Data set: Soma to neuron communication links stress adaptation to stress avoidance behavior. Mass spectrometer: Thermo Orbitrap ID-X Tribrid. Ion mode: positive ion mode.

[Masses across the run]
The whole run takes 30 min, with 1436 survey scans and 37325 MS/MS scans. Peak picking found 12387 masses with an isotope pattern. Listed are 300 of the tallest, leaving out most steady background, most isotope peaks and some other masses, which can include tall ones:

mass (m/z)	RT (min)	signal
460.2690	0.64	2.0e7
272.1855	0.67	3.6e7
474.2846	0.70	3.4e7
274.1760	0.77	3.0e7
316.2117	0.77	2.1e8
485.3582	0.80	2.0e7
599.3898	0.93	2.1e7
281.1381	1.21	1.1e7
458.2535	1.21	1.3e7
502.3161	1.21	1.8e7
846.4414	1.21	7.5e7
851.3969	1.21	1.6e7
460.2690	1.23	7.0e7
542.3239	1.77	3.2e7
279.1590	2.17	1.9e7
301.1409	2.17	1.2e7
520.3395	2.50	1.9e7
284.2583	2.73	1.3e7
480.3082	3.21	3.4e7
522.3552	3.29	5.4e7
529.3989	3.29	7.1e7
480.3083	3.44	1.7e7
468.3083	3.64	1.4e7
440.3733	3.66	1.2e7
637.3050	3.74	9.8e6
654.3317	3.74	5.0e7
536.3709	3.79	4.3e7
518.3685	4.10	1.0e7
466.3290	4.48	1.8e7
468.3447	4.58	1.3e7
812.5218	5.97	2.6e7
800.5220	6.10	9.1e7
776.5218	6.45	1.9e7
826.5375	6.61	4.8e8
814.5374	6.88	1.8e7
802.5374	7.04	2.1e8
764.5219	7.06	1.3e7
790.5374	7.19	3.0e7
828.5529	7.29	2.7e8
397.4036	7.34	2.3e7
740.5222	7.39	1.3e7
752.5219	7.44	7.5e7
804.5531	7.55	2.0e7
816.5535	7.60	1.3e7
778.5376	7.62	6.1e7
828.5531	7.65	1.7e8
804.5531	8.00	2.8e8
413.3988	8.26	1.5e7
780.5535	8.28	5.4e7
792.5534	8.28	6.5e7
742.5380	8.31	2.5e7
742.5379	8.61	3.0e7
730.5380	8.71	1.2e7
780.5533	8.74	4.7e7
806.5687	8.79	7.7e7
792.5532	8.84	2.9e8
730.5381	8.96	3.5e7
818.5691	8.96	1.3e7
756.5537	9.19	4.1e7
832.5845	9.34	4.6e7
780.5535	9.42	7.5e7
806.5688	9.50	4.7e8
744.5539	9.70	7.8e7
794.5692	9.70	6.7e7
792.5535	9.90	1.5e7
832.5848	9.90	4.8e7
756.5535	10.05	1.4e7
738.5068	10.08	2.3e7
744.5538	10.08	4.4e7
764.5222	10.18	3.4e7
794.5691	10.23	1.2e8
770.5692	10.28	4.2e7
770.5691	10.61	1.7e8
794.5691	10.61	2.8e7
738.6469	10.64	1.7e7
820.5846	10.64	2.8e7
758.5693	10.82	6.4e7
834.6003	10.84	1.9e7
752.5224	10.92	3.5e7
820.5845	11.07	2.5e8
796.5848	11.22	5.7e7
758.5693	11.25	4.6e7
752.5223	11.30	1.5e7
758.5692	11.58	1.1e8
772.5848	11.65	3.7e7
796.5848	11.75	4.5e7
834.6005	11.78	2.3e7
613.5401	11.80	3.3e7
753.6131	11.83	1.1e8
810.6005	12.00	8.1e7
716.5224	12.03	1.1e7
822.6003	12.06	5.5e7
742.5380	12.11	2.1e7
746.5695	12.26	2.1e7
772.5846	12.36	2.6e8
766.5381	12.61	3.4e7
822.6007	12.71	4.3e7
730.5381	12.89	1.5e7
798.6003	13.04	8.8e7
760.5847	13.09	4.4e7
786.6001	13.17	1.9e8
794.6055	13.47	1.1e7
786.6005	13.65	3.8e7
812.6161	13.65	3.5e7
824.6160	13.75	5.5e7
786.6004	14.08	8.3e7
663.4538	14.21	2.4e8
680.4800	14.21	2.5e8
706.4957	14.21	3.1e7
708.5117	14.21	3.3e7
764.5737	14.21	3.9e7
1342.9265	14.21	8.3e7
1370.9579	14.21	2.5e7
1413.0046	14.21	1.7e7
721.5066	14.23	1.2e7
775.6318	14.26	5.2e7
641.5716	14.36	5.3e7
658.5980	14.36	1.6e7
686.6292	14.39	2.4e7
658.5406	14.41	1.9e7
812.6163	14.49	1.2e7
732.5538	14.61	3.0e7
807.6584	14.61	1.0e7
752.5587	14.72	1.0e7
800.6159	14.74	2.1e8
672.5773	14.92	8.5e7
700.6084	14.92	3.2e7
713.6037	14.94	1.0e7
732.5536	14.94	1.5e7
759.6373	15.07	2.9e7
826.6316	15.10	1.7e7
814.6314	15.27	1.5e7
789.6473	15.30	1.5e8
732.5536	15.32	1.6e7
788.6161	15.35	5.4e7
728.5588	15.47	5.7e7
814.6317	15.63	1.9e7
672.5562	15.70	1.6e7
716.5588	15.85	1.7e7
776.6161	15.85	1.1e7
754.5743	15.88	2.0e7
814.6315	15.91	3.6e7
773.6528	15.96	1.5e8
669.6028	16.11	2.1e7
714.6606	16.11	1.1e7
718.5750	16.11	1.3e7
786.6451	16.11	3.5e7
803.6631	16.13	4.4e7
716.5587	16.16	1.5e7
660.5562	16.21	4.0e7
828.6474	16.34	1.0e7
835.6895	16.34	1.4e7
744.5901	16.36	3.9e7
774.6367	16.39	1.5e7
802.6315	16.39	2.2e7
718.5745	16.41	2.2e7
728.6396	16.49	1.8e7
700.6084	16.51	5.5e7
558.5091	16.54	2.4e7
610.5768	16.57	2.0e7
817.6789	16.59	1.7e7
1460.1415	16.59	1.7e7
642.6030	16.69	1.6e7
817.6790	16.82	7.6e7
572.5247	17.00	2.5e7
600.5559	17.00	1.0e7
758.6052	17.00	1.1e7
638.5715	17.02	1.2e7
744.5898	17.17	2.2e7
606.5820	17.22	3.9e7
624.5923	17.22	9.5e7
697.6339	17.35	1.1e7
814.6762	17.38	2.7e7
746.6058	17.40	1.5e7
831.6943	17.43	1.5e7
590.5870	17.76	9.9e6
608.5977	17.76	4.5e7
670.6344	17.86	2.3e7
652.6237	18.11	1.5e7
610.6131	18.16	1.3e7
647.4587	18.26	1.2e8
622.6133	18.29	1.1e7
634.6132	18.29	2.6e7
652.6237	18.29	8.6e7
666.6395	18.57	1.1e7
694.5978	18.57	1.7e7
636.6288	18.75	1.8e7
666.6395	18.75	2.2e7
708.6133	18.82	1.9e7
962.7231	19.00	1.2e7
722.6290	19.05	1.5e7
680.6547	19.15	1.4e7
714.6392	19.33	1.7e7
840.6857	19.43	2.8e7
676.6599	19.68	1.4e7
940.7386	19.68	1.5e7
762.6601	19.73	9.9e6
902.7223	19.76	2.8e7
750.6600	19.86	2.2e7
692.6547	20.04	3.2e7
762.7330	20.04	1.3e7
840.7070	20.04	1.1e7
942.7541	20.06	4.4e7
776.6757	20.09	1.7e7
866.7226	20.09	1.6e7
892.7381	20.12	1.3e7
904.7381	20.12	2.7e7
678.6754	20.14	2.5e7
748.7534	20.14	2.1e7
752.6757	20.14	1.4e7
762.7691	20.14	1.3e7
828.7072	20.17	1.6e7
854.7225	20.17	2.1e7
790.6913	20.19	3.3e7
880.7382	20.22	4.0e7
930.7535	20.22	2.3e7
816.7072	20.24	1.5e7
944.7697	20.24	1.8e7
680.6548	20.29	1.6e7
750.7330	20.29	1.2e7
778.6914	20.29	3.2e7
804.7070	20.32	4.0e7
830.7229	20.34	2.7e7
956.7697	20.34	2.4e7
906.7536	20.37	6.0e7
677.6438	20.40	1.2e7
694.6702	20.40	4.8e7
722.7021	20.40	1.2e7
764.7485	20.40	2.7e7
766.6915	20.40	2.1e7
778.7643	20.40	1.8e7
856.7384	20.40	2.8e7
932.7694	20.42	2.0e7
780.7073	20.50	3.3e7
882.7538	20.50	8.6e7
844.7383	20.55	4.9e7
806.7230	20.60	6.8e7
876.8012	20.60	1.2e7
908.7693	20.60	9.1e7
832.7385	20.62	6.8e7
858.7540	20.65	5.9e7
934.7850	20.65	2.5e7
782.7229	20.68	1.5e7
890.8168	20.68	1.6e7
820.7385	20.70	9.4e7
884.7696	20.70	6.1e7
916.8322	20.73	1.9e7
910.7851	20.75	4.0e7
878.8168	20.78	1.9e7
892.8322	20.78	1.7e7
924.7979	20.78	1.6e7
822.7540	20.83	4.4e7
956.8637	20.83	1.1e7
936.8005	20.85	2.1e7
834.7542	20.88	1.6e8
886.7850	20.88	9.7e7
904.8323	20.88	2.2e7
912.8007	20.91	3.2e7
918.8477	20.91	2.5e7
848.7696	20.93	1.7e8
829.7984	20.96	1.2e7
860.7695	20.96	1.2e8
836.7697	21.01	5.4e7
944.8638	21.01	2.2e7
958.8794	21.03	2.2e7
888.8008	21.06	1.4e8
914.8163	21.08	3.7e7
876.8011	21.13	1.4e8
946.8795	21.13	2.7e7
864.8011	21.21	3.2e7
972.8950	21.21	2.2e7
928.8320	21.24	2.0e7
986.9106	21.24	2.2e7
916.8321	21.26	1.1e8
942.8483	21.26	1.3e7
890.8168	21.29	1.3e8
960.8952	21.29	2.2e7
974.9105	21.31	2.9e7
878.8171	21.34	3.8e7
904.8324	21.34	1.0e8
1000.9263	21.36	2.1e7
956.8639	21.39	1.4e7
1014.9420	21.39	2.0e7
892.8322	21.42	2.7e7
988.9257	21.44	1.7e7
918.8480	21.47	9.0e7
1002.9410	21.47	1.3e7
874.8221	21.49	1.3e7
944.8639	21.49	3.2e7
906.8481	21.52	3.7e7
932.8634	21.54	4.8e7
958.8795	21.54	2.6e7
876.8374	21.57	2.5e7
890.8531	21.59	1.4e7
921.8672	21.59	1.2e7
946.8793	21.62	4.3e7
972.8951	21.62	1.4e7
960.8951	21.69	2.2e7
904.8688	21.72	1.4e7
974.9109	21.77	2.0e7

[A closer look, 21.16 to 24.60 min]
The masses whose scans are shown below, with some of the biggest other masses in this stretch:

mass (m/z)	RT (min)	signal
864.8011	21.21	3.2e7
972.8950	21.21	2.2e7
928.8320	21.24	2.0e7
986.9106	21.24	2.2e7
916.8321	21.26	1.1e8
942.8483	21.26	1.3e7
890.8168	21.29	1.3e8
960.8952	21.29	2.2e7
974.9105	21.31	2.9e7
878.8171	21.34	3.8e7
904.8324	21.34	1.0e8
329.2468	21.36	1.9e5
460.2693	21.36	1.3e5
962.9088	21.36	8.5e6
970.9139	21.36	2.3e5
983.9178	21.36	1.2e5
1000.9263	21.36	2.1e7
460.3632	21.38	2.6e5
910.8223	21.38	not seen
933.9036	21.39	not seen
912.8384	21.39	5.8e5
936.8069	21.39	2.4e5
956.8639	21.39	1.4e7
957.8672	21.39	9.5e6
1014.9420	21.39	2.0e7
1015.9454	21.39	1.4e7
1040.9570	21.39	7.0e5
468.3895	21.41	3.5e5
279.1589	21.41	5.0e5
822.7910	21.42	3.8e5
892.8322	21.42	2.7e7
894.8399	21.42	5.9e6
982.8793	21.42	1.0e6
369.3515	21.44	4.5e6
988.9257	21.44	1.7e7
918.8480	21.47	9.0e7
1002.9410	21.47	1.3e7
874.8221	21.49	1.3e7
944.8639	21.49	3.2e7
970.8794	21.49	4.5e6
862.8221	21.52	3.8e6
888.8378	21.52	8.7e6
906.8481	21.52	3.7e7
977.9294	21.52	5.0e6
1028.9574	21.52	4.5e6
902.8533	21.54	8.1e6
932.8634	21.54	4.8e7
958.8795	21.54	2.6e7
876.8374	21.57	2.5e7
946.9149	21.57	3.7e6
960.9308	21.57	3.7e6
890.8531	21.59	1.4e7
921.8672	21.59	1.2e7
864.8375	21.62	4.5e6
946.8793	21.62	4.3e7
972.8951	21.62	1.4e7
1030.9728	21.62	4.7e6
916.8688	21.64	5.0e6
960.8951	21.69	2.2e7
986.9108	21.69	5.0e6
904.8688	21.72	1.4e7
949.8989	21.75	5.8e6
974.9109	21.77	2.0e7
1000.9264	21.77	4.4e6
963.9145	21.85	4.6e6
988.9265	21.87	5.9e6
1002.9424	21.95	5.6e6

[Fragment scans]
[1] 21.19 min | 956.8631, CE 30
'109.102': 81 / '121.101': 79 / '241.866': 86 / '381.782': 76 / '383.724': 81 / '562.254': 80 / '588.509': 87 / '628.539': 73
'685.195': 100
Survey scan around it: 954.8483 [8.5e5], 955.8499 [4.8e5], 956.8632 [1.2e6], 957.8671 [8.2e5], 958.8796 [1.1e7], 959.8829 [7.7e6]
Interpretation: Best ion formula, uncertain: C61H114NO6+. Much of the strong signal is not assigned to this ion.

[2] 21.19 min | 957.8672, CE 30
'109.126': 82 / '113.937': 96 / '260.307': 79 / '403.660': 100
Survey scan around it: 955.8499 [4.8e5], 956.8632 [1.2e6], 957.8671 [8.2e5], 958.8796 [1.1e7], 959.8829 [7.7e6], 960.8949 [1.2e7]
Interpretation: Best ion formula, uncertain: C61H114NO6+. The selected precursor is its M+1 isotope peak.

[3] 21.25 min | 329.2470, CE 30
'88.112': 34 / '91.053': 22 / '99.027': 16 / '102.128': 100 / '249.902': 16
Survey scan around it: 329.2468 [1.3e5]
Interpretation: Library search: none. Formula: undetermined. Small ions: 102.128 C6H16N+, 88.112 C5H14N+.

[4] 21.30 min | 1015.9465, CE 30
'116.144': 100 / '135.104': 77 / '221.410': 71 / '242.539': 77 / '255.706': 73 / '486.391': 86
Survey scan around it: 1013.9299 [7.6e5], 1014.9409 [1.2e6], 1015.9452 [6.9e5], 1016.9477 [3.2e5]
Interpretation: Best ion formula, uncertain: C65H124NO6+. The selected precursor is its M+1 isotope peak. (p = 0.66)

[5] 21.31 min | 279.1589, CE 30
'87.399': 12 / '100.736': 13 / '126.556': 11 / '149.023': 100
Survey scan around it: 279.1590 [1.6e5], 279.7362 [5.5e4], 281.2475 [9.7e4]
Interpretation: C16H23O4+; most likely C16H22O4 as [M+H]+. No structure assigned. (p = 0.75). Likely class: Benzene and substituted derivatives. This scan alone may not settle the call.
Possible structures for C16H22O4 [M+H]+ (probability):
Dibutyl phthalate, CCCCOC(=O)c1ccccc1C(=O)OCCCC (0.23)
Diisobutyl phthalate, CC(C)COC(=O)c1ccccc1C(=O)OCC(C)C (0.15)
MEHP, CCCCC(CC)COC(=O)c1ccccc1C(=O)O (0.04)
Octyl hydrogen phthalate, CCCCCCCCOC(=O)c1ccccc1C(=O)O (0.04)
not listed (0.54)
Peak assignments:
m/z 149.023 C8H5O3+

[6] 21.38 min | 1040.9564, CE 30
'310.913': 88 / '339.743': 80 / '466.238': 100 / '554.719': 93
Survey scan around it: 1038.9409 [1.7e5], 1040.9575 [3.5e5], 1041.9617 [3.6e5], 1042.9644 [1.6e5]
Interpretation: Best ion formula, uncertain: C67H126NO6+. This scan alone may not settle the call. Much of the strong signal is not assigned to this ion.

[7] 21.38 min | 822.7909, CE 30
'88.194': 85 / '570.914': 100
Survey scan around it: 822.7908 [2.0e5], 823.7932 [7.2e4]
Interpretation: Best ion formula, uncertain: C52H104NO5+. This scan alone may not settle the call. Much of the strong signal is not assigned to this ion.

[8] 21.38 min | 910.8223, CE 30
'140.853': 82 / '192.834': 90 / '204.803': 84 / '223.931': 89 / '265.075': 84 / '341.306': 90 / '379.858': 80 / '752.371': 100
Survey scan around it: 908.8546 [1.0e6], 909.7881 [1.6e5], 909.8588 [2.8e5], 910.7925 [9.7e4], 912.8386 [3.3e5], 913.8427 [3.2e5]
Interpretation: Best ion formula, uncertain: C59H108NO5+.

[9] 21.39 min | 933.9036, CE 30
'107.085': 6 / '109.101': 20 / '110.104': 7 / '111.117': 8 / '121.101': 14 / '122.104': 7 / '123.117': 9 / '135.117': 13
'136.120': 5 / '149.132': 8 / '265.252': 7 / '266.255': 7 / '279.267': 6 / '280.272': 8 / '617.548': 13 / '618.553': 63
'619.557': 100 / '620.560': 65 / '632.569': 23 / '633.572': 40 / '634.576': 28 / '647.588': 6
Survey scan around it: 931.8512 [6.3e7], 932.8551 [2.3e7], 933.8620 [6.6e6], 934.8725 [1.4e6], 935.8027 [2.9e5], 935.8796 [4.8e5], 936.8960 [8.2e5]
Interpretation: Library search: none. Formula: undetermined. Small ions: 149.132 C11H17+, 135.117 C10H15+, 123.117 C9H15+, 121.101 C9H13+, 111.117 C8H15+, 109.101 C8H13+, 107.085 C8H11+.

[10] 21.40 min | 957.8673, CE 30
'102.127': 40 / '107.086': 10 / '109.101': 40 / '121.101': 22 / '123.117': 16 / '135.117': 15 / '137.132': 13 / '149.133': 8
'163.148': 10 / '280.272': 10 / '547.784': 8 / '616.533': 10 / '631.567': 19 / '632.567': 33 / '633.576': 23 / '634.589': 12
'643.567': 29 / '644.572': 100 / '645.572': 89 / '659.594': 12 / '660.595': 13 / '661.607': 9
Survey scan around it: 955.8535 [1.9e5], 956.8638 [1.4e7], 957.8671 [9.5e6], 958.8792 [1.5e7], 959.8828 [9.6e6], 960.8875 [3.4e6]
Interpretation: Ion formula C61H114NO6+; adduct and structure open. (p = 0.95) Likely class: Glycerolipids. The selected precursor is its M+1 isotope peak.

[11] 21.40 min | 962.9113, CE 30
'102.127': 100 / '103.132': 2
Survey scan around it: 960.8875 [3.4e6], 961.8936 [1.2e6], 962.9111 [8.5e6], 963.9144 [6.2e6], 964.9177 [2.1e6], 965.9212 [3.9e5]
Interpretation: Best ion formula, uncertain: C61H120NO6+. (p = 0.84) Likely class: Glycerolipids. This scan alone may not settle the call.

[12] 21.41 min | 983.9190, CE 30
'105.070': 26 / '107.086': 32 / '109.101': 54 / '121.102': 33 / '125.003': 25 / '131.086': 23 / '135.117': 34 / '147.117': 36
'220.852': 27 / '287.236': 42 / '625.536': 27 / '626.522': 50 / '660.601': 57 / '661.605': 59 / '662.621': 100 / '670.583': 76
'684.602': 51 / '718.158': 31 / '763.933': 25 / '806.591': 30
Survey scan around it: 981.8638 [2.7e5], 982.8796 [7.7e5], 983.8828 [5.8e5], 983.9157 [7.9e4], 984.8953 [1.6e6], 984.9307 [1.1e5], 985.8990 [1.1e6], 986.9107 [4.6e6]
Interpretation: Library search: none. Formula: undetermined. Small ions: 147.117 C11H15+, 109.101 C8H13+, 107.086 C8H11+. The spectrum may be mixed.

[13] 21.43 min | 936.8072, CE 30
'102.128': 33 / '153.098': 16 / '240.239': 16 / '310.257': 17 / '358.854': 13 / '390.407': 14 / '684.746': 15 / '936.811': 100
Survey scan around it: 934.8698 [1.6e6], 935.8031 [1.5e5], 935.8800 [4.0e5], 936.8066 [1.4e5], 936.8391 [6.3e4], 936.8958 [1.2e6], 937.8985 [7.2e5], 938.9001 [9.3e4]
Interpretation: Best ion formula, uncertain: C59H108NaO6+. The selected precursor is its M+1 isotope peak. The spectrum may be mixed.

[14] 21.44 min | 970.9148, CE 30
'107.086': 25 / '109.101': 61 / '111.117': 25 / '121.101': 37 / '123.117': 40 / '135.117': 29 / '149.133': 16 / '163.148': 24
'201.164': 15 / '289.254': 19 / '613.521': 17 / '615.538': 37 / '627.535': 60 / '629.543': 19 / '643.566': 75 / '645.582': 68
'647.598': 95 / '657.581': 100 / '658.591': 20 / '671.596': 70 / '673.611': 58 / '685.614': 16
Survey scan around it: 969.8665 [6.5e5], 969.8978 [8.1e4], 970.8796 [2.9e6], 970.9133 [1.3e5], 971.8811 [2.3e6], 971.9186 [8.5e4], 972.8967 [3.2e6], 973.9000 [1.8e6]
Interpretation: Best ion formula, uncertain: C63H120NO5+. Another ion of the same compound would help confirm this. (p = 0.59) The spectrum may be mixed.
Peak assignments:
m/z 107.086 C8H11+
m/z 109.101 C8H13+
m/z 111.117 C8H15+
m/z 121.101 C9H13+
m/z 123.117 C9H15+
m/z 135.117 C10H15+
m/z 149.133 C11H17+
m/z 163.148 C12H19+
m/z 201.164 C15H21+
m/z 643.566 C42H75O4+
m/z 645.582 C42H77O4+
m/z 647.598 C42H79O4+
m/z 657.581 C43H77O4+
m/z 671.596 C44H79O4+
m/z 673.611 C44H81O4+

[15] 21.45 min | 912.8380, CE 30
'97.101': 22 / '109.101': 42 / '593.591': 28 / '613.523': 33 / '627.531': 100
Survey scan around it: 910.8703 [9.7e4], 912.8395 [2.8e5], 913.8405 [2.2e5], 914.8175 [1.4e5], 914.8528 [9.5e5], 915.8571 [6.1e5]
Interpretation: Best ion formula, uncertain: C59H110NO5+. This scan alone may not settle the call.

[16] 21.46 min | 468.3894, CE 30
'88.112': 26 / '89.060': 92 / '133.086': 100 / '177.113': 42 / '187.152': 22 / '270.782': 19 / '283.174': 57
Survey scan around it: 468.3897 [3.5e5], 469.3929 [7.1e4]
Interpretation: Ion formula C24H54NO7+; adduct and structure open. (p = 0.93). Likely class: Organooxygen compounds.
Peak assignments:
m/z 283.174 C12H27O7+

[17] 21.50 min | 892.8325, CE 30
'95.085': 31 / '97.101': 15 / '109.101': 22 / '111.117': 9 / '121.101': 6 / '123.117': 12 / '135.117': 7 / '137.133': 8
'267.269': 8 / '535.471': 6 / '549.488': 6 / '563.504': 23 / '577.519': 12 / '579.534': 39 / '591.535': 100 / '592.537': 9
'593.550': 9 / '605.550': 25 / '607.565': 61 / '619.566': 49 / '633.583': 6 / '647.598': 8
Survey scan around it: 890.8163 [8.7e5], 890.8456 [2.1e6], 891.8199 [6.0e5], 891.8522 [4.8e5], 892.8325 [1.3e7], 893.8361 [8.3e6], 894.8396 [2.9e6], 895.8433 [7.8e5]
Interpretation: triacylglycerol; TG 53:1; C56H106O6; [M+NH4]+.
Peak assignments:
m/z 95.085 C7H11+
m/z 97.101 C7H13+
m/z 109.101 C8H13+
m/z 111.117 C8H15+
m/z 121.101 C9H13+
m/z 123.117 C9H15+
m/z 135.117 C10H15+
m/z 137.133 C10H17+
m/z 267.269 C18H35O+
m/z 535.471 C34H63O4+
m/z 549.488 C35H65O4+
m/z 563.504 C36H67O4+
m/z 577.519 C37H69O4+
m/z 579.534 C37H71O4+
m/z 591.535 C38H71O4+
m/z 593.550 C38H73O4+
m/z 605.550 C39H73O4+
m/z 607.565 C39H75O4+
m/z 619.566 C40H75O4+

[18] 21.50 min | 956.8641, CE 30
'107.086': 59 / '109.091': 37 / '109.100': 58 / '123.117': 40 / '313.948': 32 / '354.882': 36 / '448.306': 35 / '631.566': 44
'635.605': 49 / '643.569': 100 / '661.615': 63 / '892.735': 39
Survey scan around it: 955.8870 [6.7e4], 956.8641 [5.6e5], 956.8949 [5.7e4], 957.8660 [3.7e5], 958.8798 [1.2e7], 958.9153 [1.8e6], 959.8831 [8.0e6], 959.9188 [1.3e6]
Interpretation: Ion formula C61H114NO6+; adduct and structure open.

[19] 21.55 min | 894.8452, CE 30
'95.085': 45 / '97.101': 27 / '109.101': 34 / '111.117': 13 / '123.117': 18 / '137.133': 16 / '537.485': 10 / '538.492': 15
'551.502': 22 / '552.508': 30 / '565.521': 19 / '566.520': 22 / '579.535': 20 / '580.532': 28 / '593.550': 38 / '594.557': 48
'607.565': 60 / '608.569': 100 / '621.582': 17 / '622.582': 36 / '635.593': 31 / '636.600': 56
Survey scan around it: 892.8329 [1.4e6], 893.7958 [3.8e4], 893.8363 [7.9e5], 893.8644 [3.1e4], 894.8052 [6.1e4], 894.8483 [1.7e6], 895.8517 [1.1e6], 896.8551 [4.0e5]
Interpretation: Level 3: TG 53:0 | C56H108O6 | [M+NH4]+.
Peak assignments:
m/z 95.085 C7H11+
m/z 97.101 C7H13+
m/z 109.101 C8H13+
m/z 111.117 C8H15+
m/z 123.117 C9H15+
m/z 137.133 C10H17+
m/z 551.502 C35H67O4+
m/z 579.535 C37H71O4+
m/z 593.550 C38H73O4+
m/z 607.565 C39H75O4+

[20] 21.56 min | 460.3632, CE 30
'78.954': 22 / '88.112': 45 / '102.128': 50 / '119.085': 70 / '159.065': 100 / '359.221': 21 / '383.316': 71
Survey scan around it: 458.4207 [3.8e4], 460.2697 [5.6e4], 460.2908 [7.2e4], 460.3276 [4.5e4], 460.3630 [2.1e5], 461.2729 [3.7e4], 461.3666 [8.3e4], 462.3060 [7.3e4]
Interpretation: Ion formula C25H50NO6+; adduct and structure open. (p = 0.96).
Peak assignments:
m/z 119.085 C9H11+
m/z 159.065 C7H11O4+
m/z 383.316 C23H43O4+ (loss of C2H7NO2)

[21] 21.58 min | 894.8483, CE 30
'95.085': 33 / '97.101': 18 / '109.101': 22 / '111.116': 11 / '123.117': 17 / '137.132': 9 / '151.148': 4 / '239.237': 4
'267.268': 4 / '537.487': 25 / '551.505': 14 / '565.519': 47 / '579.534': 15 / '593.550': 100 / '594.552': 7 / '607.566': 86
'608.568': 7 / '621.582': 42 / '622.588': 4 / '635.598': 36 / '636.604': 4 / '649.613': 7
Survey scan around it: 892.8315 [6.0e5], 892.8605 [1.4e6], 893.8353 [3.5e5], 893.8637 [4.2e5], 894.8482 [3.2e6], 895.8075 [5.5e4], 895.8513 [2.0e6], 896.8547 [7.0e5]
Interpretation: triacylglycerol; TG 53:0; C56H108O6; [M+NH4]+. Only the total of carbons and double bonds is known.
Peak assignments:
m/z 95.085 C7H11+
m/z 97.101 C7H13+
m/z 109.101 C8H13+
m/z 111.116 C8H15+
m/z 123.117 C9H15+
m/z 137.132 C10H17+
m/z 239.237 C16H31O+
m/z 537.487 C34H65O4+
m/z 565.519 C36H69O4+
m/z 579.534 C37H71O4+
m/z 593.550 C38H73O4+
m/z 607.566 C39H75O4+
m/z 621.582 C40H77O4+
m/z 635.598 C41H79O4+
m/z 649.613 C42H81O4+

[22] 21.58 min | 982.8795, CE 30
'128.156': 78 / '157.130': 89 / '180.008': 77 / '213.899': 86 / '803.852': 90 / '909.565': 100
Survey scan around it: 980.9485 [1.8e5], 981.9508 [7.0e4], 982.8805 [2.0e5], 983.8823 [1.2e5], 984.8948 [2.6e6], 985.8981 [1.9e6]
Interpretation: Best ion formula, uncertain: C63H116NO6+. Much of the strong signal is not assigned to this ion.

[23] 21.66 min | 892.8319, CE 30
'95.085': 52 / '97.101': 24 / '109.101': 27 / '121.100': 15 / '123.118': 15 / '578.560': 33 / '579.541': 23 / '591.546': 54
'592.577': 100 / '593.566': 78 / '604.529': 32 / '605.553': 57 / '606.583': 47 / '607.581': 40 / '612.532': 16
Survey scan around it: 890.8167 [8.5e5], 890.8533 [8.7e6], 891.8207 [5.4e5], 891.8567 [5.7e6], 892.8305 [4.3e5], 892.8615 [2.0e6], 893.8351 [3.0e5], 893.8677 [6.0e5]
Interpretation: Ion formula C56H110NO6+; adduct and structure open. This scan alone may not settle the call. The spectrum may be mixed.

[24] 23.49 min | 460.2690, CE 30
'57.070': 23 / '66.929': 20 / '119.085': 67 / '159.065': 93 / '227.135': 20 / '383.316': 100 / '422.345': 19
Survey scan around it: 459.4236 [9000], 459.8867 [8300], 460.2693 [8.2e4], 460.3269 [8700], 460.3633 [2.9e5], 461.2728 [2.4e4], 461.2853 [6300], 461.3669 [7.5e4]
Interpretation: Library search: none. Formula: undetermined. Small ions: 119.085 C9H11+, 57.070 C4H9+. The spectrum may be mixed.

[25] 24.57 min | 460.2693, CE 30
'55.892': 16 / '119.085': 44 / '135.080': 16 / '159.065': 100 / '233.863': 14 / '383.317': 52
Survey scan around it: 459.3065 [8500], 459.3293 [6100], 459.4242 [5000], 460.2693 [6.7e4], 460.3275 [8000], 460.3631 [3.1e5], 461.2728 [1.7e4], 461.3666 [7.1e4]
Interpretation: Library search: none. Formula: undetermined. Small ions: 159.065 C7H11O4+, 135.080 C9H11O+, 119.085 C9H11+. The spectrum may be mixed.

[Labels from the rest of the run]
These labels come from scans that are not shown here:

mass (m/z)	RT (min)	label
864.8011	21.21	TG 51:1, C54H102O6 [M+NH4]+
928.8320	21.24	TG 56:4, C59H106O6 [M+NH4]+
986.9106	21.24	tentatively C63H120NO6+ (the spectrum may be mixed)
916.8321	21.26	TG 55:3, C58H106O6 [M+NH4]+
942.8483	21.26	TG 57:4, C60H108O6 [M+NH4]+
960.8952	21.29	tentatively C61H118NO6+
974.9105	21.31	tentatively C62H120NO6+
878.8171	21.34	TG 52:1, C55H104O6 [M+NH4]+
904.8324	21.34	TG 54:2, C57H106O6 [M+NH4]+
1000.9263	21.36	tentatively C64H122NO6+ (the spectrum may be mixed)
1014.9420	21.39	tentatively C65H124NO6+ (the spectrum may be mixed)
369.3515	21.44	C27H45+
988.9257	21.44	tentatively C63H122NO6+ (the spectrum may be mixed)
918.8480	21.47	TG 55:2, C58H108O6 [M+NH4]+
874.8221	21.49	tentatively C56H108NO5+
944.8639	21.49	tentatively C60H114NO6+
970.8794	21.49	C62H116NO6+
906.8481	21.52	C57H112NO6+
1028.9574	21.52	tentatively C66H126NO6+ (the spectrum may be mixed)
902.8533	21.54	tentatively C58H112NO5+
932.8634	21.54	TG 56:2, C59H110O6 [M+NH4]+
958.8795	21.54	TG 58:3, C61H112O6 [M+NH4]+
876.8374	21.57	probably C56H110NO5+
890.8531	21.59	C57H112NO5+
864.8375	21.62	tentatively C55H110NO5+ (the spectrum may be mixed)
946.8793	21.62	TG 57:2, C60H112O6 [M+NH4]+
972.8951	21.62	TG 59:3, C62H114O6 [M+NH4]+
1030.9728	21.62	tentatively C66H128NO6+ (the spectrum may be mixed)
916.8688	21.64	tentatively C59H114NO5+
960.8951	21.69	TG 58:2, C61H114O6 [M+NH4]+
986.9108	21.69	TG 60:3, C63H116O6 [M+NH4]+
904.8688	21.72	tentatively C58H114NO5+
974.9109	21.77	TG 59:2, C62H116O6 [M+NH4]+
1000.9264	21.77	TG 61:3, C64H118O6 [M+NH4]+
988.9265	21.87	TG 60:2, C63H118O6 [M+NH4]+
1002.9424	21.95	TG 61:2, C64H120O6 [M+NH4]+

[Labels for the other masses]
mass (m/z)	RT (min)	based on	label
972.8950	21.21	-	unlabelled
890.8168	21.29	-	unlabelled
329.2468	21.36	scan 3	unlabelled
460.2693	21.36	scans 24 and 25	unlabelled
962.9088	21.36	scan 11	tentatively C61H120NO6+
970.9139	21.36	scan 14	tentatively C63H120NO5+ (the spectrum may be mixed)
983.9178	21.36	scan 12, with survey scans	probably an isotope peak of 982.9118
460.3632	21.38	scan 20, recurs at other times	C25H50NO6+ (perhaps background, or a peak's tail)
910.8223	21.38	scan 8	tentatively C59H108NO5+ (not in the survey scan, so doubtful)
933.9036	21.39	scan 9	unlabelled
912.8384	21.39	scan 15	tentatively C59H110NO5+
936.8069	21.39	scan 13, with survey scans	probably an isotope peak of 935.8034
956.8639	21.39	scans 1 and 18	tentatively C61H114NO6+ (the spectrum may be mixed)
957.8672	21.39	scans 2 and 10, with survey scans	probably an isotope peak of 956.8639
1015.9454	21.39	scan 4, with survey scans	probably an isotope peak of 1014.9420
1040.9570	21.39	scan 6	tentatively C67H126NO6+ (the spectrum may be mixed)
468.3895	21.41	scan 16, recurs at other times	C24H54NO7+ (perhaps background, or a peak's tail)
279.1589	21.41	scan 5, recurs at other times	probably C16H22O4 [M+H]+ (perhaps background, or a peak's tail)
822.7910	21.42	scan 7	tentatively C52H104NO5+ (the spectrum may be mixed)
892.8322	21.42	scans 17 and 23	TG 53:1, C56H106O6 [M+NH4]+
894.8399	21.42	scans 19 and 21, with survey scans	probably an isotope peak of 892.8322, and not the ion that its scan alone suggests
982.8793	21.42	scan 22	tentatively C63H116NO6+ (the spectrum may be mixed)
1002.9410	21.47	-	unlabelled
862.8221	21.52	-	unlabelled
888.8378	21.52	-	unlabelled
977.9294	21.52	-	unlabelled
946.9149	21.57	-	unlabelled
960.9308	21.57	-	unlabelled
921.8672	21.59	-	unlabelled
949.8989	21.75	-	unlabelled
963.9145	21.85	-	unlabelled